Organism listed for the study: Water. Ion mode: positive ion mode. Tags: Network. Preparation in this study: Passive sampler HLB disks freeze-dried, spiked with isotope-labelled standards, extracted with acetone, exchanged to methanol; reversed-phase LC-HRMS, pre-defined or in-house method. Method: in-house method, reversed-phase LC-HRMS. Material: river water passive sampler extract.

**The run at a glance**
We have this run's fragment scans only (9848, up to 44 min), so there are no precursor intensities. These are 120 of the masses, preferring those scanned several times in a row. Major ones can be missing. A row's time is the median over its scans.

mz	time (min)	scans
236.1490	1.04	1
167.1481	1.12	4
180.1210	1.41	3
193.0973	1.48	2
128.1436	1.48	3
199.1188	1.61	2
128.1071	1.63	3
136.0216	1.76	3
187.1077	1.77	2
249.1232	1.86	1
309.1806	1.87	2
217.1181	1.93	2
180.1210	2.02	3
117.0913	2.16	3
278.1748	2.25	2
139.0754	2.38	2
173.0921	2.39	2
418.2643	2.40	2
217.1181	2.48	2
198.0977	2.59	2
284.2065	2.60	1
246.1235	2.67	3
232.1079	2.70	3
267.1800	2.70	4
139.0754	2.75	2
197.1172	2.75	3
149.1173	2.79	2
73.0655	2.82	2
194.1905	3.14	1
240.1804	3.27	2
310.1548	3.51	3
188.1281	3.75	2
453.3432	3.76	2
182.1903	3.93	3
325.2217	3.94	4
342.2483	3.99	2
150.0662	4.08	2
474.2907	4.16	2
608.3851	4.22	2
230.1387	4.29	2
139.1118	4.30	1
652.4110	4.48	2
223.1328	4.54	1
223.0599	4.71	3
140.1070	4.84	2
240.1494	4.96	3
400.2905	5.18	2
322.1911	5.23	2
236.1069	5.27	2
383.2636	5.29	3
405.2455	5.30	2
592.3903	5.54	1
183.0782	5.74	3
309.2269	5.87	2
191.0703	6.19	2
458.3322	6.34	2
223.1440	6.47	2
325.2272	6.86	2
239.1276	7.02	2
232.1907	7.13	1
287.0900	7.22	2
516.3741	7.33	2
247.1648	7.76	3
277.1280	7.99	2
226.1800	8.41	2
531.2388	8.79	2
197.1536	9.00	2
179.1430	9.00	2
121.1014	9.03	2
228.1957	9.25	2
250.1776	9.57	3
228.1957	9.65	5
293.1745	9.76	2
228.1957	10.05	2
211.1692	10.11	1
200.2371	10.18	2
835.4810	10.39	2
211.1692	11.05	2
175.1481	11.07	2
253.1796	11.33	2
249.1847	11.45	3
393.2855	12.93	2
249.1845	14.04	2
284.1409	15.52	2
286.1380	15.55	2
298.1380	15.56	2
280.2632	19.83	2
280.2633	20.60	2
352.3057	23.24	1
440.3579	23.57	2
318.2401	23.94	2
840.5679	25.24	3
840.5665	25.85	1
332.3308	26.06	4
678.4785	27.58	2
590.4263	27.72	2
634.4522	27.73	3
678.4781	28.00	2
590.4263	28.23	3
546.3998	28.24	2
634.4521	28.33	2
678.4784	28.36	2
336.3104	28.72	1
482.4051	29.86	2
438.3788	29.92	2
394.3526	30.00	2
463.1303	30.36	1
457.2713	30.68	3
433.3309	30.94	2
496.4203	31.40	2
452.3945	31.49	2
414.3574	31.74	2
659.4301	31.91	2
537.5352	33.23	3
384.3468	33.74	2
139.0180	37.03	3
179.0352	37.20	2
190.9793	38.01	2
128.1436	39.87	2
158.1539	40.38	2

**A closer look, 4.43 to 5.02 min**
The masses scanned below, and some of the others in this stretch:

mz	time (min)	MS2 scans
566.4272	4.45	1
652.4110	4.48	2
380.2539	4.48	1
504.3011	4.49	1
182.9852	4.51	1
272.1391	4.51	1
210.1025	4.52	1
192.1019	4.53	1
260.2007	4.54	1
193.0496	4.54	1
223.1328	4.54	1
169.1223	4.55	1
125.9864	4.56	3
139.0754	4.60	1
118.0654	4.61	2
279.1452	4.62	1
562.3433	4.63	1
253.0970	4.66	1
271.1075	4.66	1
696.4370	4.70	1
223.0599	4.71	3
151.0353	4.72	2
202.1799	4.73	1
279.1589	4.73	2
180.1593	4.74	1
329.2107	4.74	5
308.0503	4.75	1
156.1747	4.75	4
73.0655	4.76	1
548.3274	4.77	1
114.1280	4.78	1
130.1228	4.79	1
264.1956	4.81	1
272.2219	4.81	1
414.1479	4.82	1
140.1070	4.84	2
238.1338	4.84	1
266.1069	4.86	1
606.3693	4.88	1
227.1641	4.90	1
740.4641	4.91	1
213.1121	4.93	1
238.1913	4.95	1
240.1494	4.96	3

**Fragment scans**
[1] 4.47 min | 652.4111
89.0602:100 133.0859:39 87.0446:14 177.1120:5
Tentative: HO-PEG14-OH (C28H58O15, [M+NH4]+), C(O)COCCOCCOCCOCCOCCOCCOCCOCCOCCOCCOCCOCCOCCO, or a close isomer.
Annotated peaks:
  177.1120 C8H17O4+
  133.0859 C6H13O3+
  89.0602 C4H9O2+
  87.0446 C4H7O2+

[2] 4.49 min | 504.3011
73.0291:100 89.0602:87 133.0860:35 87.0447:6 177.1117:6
Ion C21H46NO12+, likely [M+NH4]+ of C21H42O12; structure open.
Annotated peaks:
  177.1117 C8H17O4+
  133.0860 C6H13O3+
  89.0602 C4H9O2+
  87.0447 C4H7O2+
  73.0291 C3H5O2+

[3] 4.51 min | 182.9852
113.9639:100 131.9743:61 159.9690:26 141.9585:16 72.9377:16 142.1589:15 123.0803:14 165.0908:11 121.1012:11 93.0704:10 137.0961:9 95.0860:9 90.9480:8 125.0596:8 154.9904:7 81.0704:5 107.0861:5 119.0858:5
Likely iron adduct ion: FeC5H7N2O2+. This scan alone may not settle the call.

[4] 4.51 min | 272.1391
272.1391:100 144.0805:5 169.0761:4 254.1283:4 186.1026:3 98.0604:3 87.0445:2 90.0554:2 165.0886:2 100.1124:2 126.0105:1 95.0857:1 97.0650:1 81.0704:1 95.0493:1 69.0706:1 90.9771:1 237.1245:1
Ion C15H18N3O2+, likely [M+H]+ of C15H17N3O2; structure open.
Annotated peaks:
  272.1391 C15H18N3O2+ precursor
  254.1283 C15H16N3O+ (loss of H2O)
  186.1026 C11H12N3+ (loss of C4H6O2)
  169.0761 C11H9N2+
  144.0805 C10H10N+
  98.0604 C5H8NO+
  97.0650 C6H9O+
  95.0857 C7H11+
  95.0493 C6H7O+
  90.0554 C3H8NO2+
  87.0445 C4H7O2+
  81.0704 C6H9+
  69.0706 C5H9+

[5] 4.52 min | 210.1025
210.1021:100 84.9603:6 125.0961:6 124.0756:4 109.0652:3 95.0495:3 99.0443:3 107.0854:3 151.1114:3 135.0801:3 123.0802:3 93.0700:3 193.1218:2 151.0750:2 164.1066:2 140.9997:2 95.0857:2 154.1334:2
Small ions: 135.0801 C9H11O+, 107.0854 C8H11+.

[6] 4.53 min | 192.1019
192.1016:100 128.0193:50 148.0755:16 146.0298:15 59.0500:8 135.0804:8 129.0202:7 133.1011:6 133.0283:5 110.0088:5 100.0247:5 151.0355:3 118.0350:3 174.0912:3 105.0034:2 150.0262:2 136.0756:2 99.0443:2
Tentative composition C11H14NO2+. The call may need more than this one scan.

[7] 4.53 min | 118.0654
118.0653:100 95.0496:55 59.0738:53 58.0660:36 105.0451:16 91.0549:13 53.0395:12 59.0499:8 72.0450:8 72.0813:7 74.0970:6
Tentative composition C8H8N+. The call may need more than this one scan.

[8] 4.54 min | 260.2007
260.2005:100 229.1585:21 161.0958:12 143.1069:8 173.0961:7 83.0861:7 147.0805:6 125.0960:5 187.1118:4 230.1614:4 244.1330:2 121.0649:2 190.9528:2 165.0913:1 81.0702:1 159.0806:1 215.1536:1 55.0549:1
Ion formula C17H26NO+; adduct and structure open.
Annotated peaks:
  260.2005 C17H26NO+ precursor
  229.1585 C16H21O+ (loss of CH5N)
  187.1118 C13H15O+ (loss of C4H11N)
  173.0961 C12H13O+ (loss of C5H13N)
  161.0958 C11H13O+ (loss of C6H13N)
  159.0806 C11H11O+
  147.0805 C10H11O+
  125.0960 C8H13O+
  121.0649 C8H9O+
  83.0861 C6H11+
  81.0702 C6H9+
  55.0549 C4H7+

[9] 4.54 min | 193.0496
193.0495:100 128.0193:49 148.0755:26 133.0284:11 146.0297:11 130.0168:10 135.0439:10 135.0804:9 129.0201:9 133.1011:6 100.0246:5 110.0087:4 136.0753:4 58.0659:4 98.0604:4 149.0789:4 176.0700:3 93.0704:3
Losses from the precursor: C2H4O2 to 133.0284.

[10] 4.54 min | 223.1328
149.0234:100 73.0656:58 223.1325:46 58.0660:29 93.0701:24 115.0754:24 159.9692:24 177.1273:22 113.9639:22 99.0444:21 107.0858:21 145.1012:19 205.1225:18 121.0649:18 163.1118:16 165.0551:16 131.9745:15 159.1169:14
Ion C13H19O3+, likely [M+H]+ of C13H18O3; structure open.
Annotated peaks:
  223.1325 C13H19O3+ precursor
  205.1225 C13H17O2+ (loss of H2O)
  177.1273 C12H17O+ (loss of CH2O2)
  165.0551 C9H9O3+ (loss of C4H10)
  163.1118 C11H15O+ (loss of C2H4O2)
  159.1169 C12H15+ (loss of CH2O2 + H2O)
  145.1012 C11H13+ (loss of C2H6O3)
  121.0649 C8H9O+
  115.0754 C6H11O2+
  107.0858 C8H11+
  99.0444 C5H7O2+
  93.0701 C7H9+
  73.0656 C4H9O+

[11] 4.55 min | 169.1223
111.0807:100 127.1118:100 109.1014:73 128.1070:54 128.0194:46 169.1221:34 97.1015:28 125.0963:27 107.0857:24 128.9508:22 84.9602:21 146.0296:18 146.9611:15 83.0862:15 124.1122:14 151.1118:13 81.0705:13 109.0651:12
Ion C10H17O2+, likely [M+H]+ of C10H16O2; structure open.
Annotated peaks:
  169.1221 C10H17O2+ precursor
  151.1118 C10H15O+ (loss of H2O)
  127.1118 C8H15O+ (loss of C2H2O)
  125.0963 C8H13O+ (loss of C2H4O)
  111.0807 C7H11O+ (loss of C3H6O)
  109.1014 C8H13+ (loss of C2H4O2)
  109.0651 C7H9O+ (loss of C3H8O)
  107.0857 C8H11+ (loss of C2H6O2)
  97.1015 C7H13+ (loss of C3H4O2)
  83.0862 C6H11+ (loss of C4H6O2)
  81.0705 C6H9+ (loss of C4H8O2)

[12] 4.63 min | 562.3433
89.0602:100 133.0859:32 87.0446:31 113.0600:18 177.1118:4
Ion C24H52NO13+, likely [M+NH4]+ of C24H48O13; structure open.
Chance of each structure for C24H48O13 [M+NH4]+:
  COC(=O)CCOCCOCCOCCOCCOCCOCCOCCOCCOCCOCCO (0.40)
  O=C(O)CCCOCCOCCOCCOCCOCCOCCOCCOCCOCCOCCO (in silico) (0.04)
  something else (0.56)
Annotated peaks:
  177.1118 C8H17O4+
  133.0859 C6H13O3+
  113.0600 C6H9O2+
  89.0602 C4H9O2+
  87.0446 C4H7O2+

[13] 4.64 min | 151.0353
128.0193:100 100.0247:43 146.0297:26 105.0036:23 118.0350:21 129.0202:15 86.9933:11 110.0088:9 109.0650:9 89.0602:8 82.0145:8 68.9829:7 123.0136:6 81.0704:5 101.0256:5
Likely magnesium adduct ion: MgC5H7N2O2+.

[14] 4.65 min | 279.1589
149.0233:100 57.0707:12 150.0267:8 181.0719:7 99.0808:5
Ion C16H23O4+, likely [M+H]+ of C16H22O4; structure open. Class: Benzene and substituted derivatives.
Annotated peaks:
  149.0233 C8H5O3+
  99.0808 C6H11O+
  57.0707 C4H9+

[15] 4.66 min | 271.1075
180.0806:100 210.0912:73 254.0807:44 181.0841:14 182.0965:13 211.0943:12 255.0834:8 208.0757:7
Level 2: 10,11-Dihydro-10,11-dihydroxycarbamazepine | C15H14N2O3 | [M+H]+ | NC(=O)N1c2ccccc2C(O)C(O)c2ccccc21.
Annotated peaks:
  254.0807 C15H12NO3+ (loss of NH3)
  210.0912 C14H12NO+ (loss of CH3NO2)
  208.0757 C14H10NO+ (loss of CH5NO2)
  182.0965 C13H12N+ (loss of C2H3NO3)
  180.0806 C13H10N+ (loss of C2H5NO3)

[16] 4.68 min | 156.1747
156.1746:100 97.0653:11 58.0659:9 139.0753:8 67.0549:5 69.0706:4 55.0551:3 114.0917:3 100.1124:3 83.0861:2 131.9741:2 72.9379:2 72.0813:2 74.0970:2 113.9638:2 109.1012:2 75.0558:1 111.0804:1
Tentative composition C10H22N+.
Annotated peaks:
  156.1746 C10H22N+ precursor
  100.1124 C6H14N+ (loss of C4H8)
  83.0861 C6H11+ (loss of C4H11N)
  74.0970 C4H12N+ (loss of C6H10)
  72.0813 C4H10N+ (loss of C6H12)
  69.0706 C5H9+ (loss of C5H13N)
  67.0549 C5H7+
  58.0659 C3H8N+ (loss of C7H14)
  55.0551 C4H7+

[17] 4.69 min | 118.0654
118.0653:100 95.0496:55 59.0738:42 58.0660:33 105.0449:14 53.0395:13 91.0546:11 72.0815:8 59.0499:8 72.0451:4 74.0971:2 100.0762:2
Tentative composition C8H8N+. The call may need more than this one scan.

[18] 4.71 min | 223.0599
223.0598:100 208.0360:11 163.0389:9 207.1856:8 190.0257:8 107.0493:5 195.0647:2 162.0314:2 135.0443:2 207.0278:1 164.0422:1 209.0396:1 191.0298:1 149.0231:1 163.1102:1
Tentatively Isofraxidin, COc1cc2ccc(=O)oc2c(OC)c1O or a related isomer (C11H10O5, [M+H]+). Class: Coumarins and derivatives.
Annotated peaks:
  223.0598 C11H11O5+ precursor
  208.0360 C10H8O5+•
  195.0647 C10H11O4+ (loss of CO)
  190.0257 C10H6O4+•
  163.0389 C9H7O3+ (loss of C2H4O2)
  162.0314 C9H6O3+•
  149.0231 C8H5O3+ (loss of C3H6O2)
  135.0443 C8H7O2+ (loss of C3H4O3)
  107.0493 C7H7O+

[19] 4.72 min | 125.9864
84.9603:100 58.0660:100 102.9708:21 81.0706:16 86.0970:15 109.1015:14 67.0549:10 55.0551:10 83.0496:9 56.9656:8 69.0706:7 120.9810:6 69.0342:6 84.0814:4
Not annotated.

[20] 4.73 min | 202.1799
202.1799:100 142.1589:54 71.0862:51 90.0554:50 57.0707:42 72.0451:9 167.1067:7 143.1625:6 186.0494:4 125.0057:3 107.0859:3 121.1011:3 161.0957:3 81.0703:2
Ion C11H24NO2+, likely [M+H]+ of C11H23NO2; structure open. Class: Carboxylic acids and derivatives.
Annotated peaks:
  202.1799 C11H24NO2+ precursor
  142.1589 C9H20N+ (loss of C2H4O2)
  121.1011 C9H13+
  107.0859 C8H11+
  90.0554 C3H8NO2+
  81.0703 C6H9+
  72.0451 C3H6NO+
  71.0862 C5H11+
  57.0707 C4H9+

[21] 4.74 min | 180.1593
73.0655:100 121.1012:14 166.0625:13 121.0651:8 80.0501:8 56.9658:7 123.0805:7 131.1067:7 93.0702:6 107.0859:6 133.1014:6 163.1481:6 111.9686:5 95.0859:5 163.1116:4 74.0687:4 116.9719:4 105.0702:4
Ion C8H22NO3+, likely [M+NH4]+ of C8H18O3; structure open. Class: Organooxygen compounds.
Annotated peaks:
  131.1067 C7H15O2+
  95.0859 C7H11+
  93.0702 C7H9+
  73.0655 C4H9O+

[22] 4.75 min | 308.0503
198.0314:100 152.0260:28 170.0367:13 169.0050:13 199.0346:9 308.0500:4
C15H14ClNO2S, seen as [M+H]+; assigned to Clopidogrel carboxylic acid, O=C(O)C(c1ccccc1Cl)N1CCc2sccc2C1.
Chance of each structure for C15H14ClNO2S [M+H]+:
  Clopidogrel carboxylic acid, O=C(O)C(c1ccccc1Cl)N1CCc2sccc2C1 (0.98)
  something else (0.02)
Annotated peaks:
  308.0500 C15H15ClNO2S+ precursor
  198.0314 C9H9ClNO2+
  170.0367 C8H9ClNO+
  169.0050 C8H6ClO2+ (*C(C(=O)O)c1ccccc1Cl)
  152.0260 C8H7ClN+

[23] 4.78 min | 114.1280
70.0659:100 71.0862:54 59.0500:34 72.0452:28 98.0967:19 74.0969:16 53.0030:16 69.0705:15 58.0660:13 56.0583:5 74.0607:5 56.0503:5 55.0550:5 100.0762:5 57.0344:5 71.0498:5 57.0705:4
Tentative composition C7H16N+.
Annotated peaks:
  98.0967 C6H12N+ (loss of CH4)
  74.0969 C4H12N+ (loss of C3H4)
  71.0862 C5H11+ (loss of C2H5N)
  70.0659 C4H8N+ (loss of C3H8)
  69.0705 C5H9+ (loss of C2H7N)
  58.0660 C3H8N+ (loss of C4H8)
  57.0705 C4H9+ (loss of C3H7N)
  56.0503 C3H6N+ (loss of C4H10)
  55.0550 C4H7+ (loss of C3H9N)

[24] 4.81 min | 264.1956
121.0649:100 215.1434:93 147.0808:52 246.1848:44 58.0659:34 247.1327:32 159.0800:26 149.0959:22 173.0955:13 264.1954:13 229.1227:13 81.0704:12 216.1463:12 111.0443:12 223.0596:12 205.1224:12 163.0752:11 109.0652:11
Ion formula C16H26NO2+; adduct and structure open.
Annotated peaks:
  264.1954 C16H26NO2+ precursor
  246.1848 C16H24NO+ (loss of H2O)
  215.1434 C15H19O+
  205.1224 C13H17O2+ (loss of C3H9N)
  163.0752 C10H11O2+
  149.0959 C10H13O+
  147.0808 C10H11O+
  121.0649 C8H9O+
  111.0443 C6H7O2+
  109.0652 C7H9O+
  81.0704 C6H9+

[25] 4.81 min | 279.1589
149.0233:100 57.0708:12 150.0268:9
Ion C16H23O4+, likely [M+H]+ of C16H22O4; structure open. Class: Benzene and substituted derivatives.
Annotated peaks:
  149.0233 C8H5O3+
  57.0708 C4H9+

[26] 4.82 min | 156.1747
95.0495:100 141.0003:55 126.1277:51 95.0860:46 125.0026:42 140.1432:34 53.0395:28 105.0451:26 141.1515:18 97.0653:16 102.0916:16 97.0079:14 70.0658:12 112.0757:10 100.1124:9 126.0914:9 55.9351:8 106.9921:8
Tentative composition C10H22N+. Much of the strong signal is not assigned to this ion.

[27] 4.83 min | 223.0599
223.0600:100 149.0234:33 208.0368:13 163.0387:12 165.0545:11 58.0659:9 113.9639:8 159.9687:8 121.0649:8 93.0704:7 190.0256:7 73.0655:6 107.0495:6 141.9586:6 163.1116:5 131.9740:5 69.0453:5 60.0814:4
Tentatively Isofraxidin, COc1cc2ccc(=O)oc2c(OC)c1O or a related isomer (C11H10O5, [M+H]+).
Annotated peaks:
  223.0600 C11H11O5+ precursor
  208.0368 C10H8O5+•
  190.0256 C10H6O4+•
  165.0545 C9H9O3+ (loss of C2H2O2)
  163.0387 C9H7O3+ (loss of C2H4O2)
  149.0234 C8H5O3+ (loss of C3H6O2)
  121.0649 C8H9O+
  107.0495 C7H7O+
  93.0704 C7H9+

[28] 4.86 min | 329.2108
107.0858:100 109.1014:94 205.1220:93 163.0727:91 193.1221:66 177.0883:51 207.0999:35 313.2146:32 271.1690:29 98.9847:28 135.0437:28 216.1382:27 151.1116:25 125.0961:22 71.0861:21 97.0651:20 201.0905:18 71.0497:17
Ion C21H29O3+, likely [M+H]+ of C21H28O3; structure open.
Annotated peaks:
  271.1690 C18H23O2+ (loss of C3H6O)
  205.1220 C13H17O2+
  201.0905 C13H13O2+
  193.1221 C12H17O2+
  151.1116 C10H15O+
  135.0437 C8H7O2+
  125.0961 C8H13O+
  109.1014 C8H13+
  107.0858 C8H11+
  97.0651 C6H9O+
  71.0861 C5H11+
  71.0497 C4H7O+

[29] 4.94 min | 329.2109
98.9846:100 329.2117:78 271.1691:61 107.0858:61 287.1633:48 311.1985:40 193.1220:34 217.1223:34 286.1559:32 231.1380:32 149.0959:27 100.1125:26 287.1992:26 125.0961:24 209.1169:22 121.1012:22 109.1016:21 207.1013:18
Ion C21H29O3+, likely [M+H]+ of C21H28O3; structure open. Class: Benzopyrans.
Chance of each structure for C21H28O3 [M+H]+:
  CCCCCc1cc(O)c2c(c1)OC(C)(C)C1=C2C(=O)C(C)CC1 (0.08)
  CCCCCc1cc(O)c2c(c1)OC(C)(C)C1=C2CC(C)CC1=O (0.08)
  something else (0.84)
Annotated peaks:
  329.2117 C21H29O3+ precursor
  287.1633 C18H23O3+ (loss of C3H6)
  286.1559 C18H22O3+•
  271.1691 C18H23O2+ (loss of C3H6O)
  231.1380 C15H19O2+ (loss of C6H10O)
  217.1223 C14H17O2+
  209.1169 C12H17O3+
  207.1013 C12H15O3+
  193.1220 C12H17O2+
  149.0959 C10H13O+
  125.0961 C8H13O+
  121.1012 C9H13+
  109.1016 C8H13+
  107.0858 C8H11+

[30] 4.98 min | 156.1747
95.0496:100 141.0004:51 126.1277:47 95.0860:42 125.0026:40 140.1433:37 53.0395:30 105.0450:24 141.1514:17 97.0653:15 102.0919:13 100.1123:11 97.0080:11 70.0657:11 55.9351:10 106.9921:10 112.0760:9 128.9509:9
Tentative composition C10H22N+. Much of the strong signal is not assigned to this ion.

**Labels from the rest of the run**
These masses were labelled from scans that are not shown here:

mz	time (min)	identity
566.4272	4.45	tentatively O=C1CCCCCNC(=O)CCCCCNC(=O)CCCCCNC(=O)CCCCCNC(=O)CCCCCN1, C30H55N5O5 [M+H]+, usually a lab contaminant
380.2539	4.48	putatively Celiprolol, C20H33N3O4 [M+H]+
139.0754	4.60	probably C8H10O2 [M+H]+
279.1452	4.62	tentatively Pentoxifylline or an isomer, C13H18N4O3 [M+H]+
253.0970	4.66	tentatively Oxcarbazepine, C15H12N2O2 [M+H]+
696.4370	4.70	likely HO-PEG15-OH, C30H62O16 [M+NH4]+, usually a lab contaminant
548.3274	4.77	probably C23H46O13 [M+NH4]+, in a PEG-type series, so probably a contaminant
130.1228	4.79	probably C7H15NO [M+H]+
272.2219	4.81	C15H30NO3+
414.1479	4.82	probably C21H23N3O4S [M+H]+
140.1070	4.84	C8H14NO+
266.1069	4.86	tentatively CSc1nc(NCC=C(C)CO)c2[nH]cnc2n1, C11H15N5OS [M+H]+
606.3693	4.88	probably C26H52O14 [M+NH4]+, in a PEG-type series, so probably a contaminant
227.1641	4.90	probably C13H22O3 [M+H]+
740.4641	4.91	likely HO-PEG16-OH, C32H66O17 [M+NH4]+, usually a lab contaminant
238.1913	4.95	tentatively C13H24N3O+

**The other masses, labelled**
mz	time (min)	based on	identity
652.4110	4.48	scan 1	tentatively HO-PEG14-OH or an isomer, C28H58O15 [M+NH4]+, usually a lab contaminant
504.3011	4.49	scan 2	probably C21H42O12 [M+NH4]+, in a PEG-type series, so probably a contaminant
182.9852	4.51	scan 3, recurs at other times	probably an iron adduct ion (perhaps background, or a peak's tail)
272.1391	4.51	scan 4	probably C15H17N3O2 [M+H]+
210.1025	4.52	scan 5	unknown
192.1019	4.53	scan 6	tentatively C11H14NO2+
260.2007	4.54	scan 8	C17H26NO+
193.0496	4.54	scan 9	unknown
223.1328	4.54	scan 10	probably C13H18O3 [M+H]+
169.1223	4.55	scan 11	probably C10H16O2 [M+H]+
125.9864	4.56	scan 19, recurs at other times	unknown (perhaps background, or a peak's tail)
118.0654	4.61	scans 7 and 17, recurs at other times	tentatively C8H8N+ (perhaps background, or a peak's tail)
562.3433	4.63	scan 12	probably C24H48O13 [M+NH4]+, in a PEG-type series, so probably a contaminant
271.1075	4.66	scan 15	putatively 10,11-Dihydro-10,11-dihydroxycarbamazepine, C15H14N2O3 [M+H]+
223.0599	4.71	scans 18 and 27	tentatively Isofraxidin or an isomer, C11H10O5 [M+H]+
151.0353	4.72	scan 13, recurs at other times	probably a magnesium adduct ion (perhaps background, or a peak's tail)
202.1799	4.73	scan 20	probably C11H23NO2 [M+H]+
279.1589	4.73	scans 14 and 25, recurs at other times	probably C16H22O4 [M+H]+ (perhaps background, or a peak's tail)
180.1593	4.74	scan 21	probably C8H18O3 [M+NH4]+
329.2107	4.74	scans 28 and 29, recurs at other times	probably C21H28O3 [M+H]+ (perhaps background, or a peak's tail)
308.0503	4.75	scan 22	Clopidogrel carboxylic acid, C15H14ClNO2S [M+H]+
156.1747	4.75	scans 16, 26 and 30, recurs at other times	tentatively C10H22N+ (perhaps background, or a peak's tail)
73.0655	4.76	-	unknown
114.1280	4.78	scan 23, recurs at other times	tentatively C7H16N+ (perhaps background, or a peak's tail)
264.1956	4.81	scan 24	C16H26NO2+
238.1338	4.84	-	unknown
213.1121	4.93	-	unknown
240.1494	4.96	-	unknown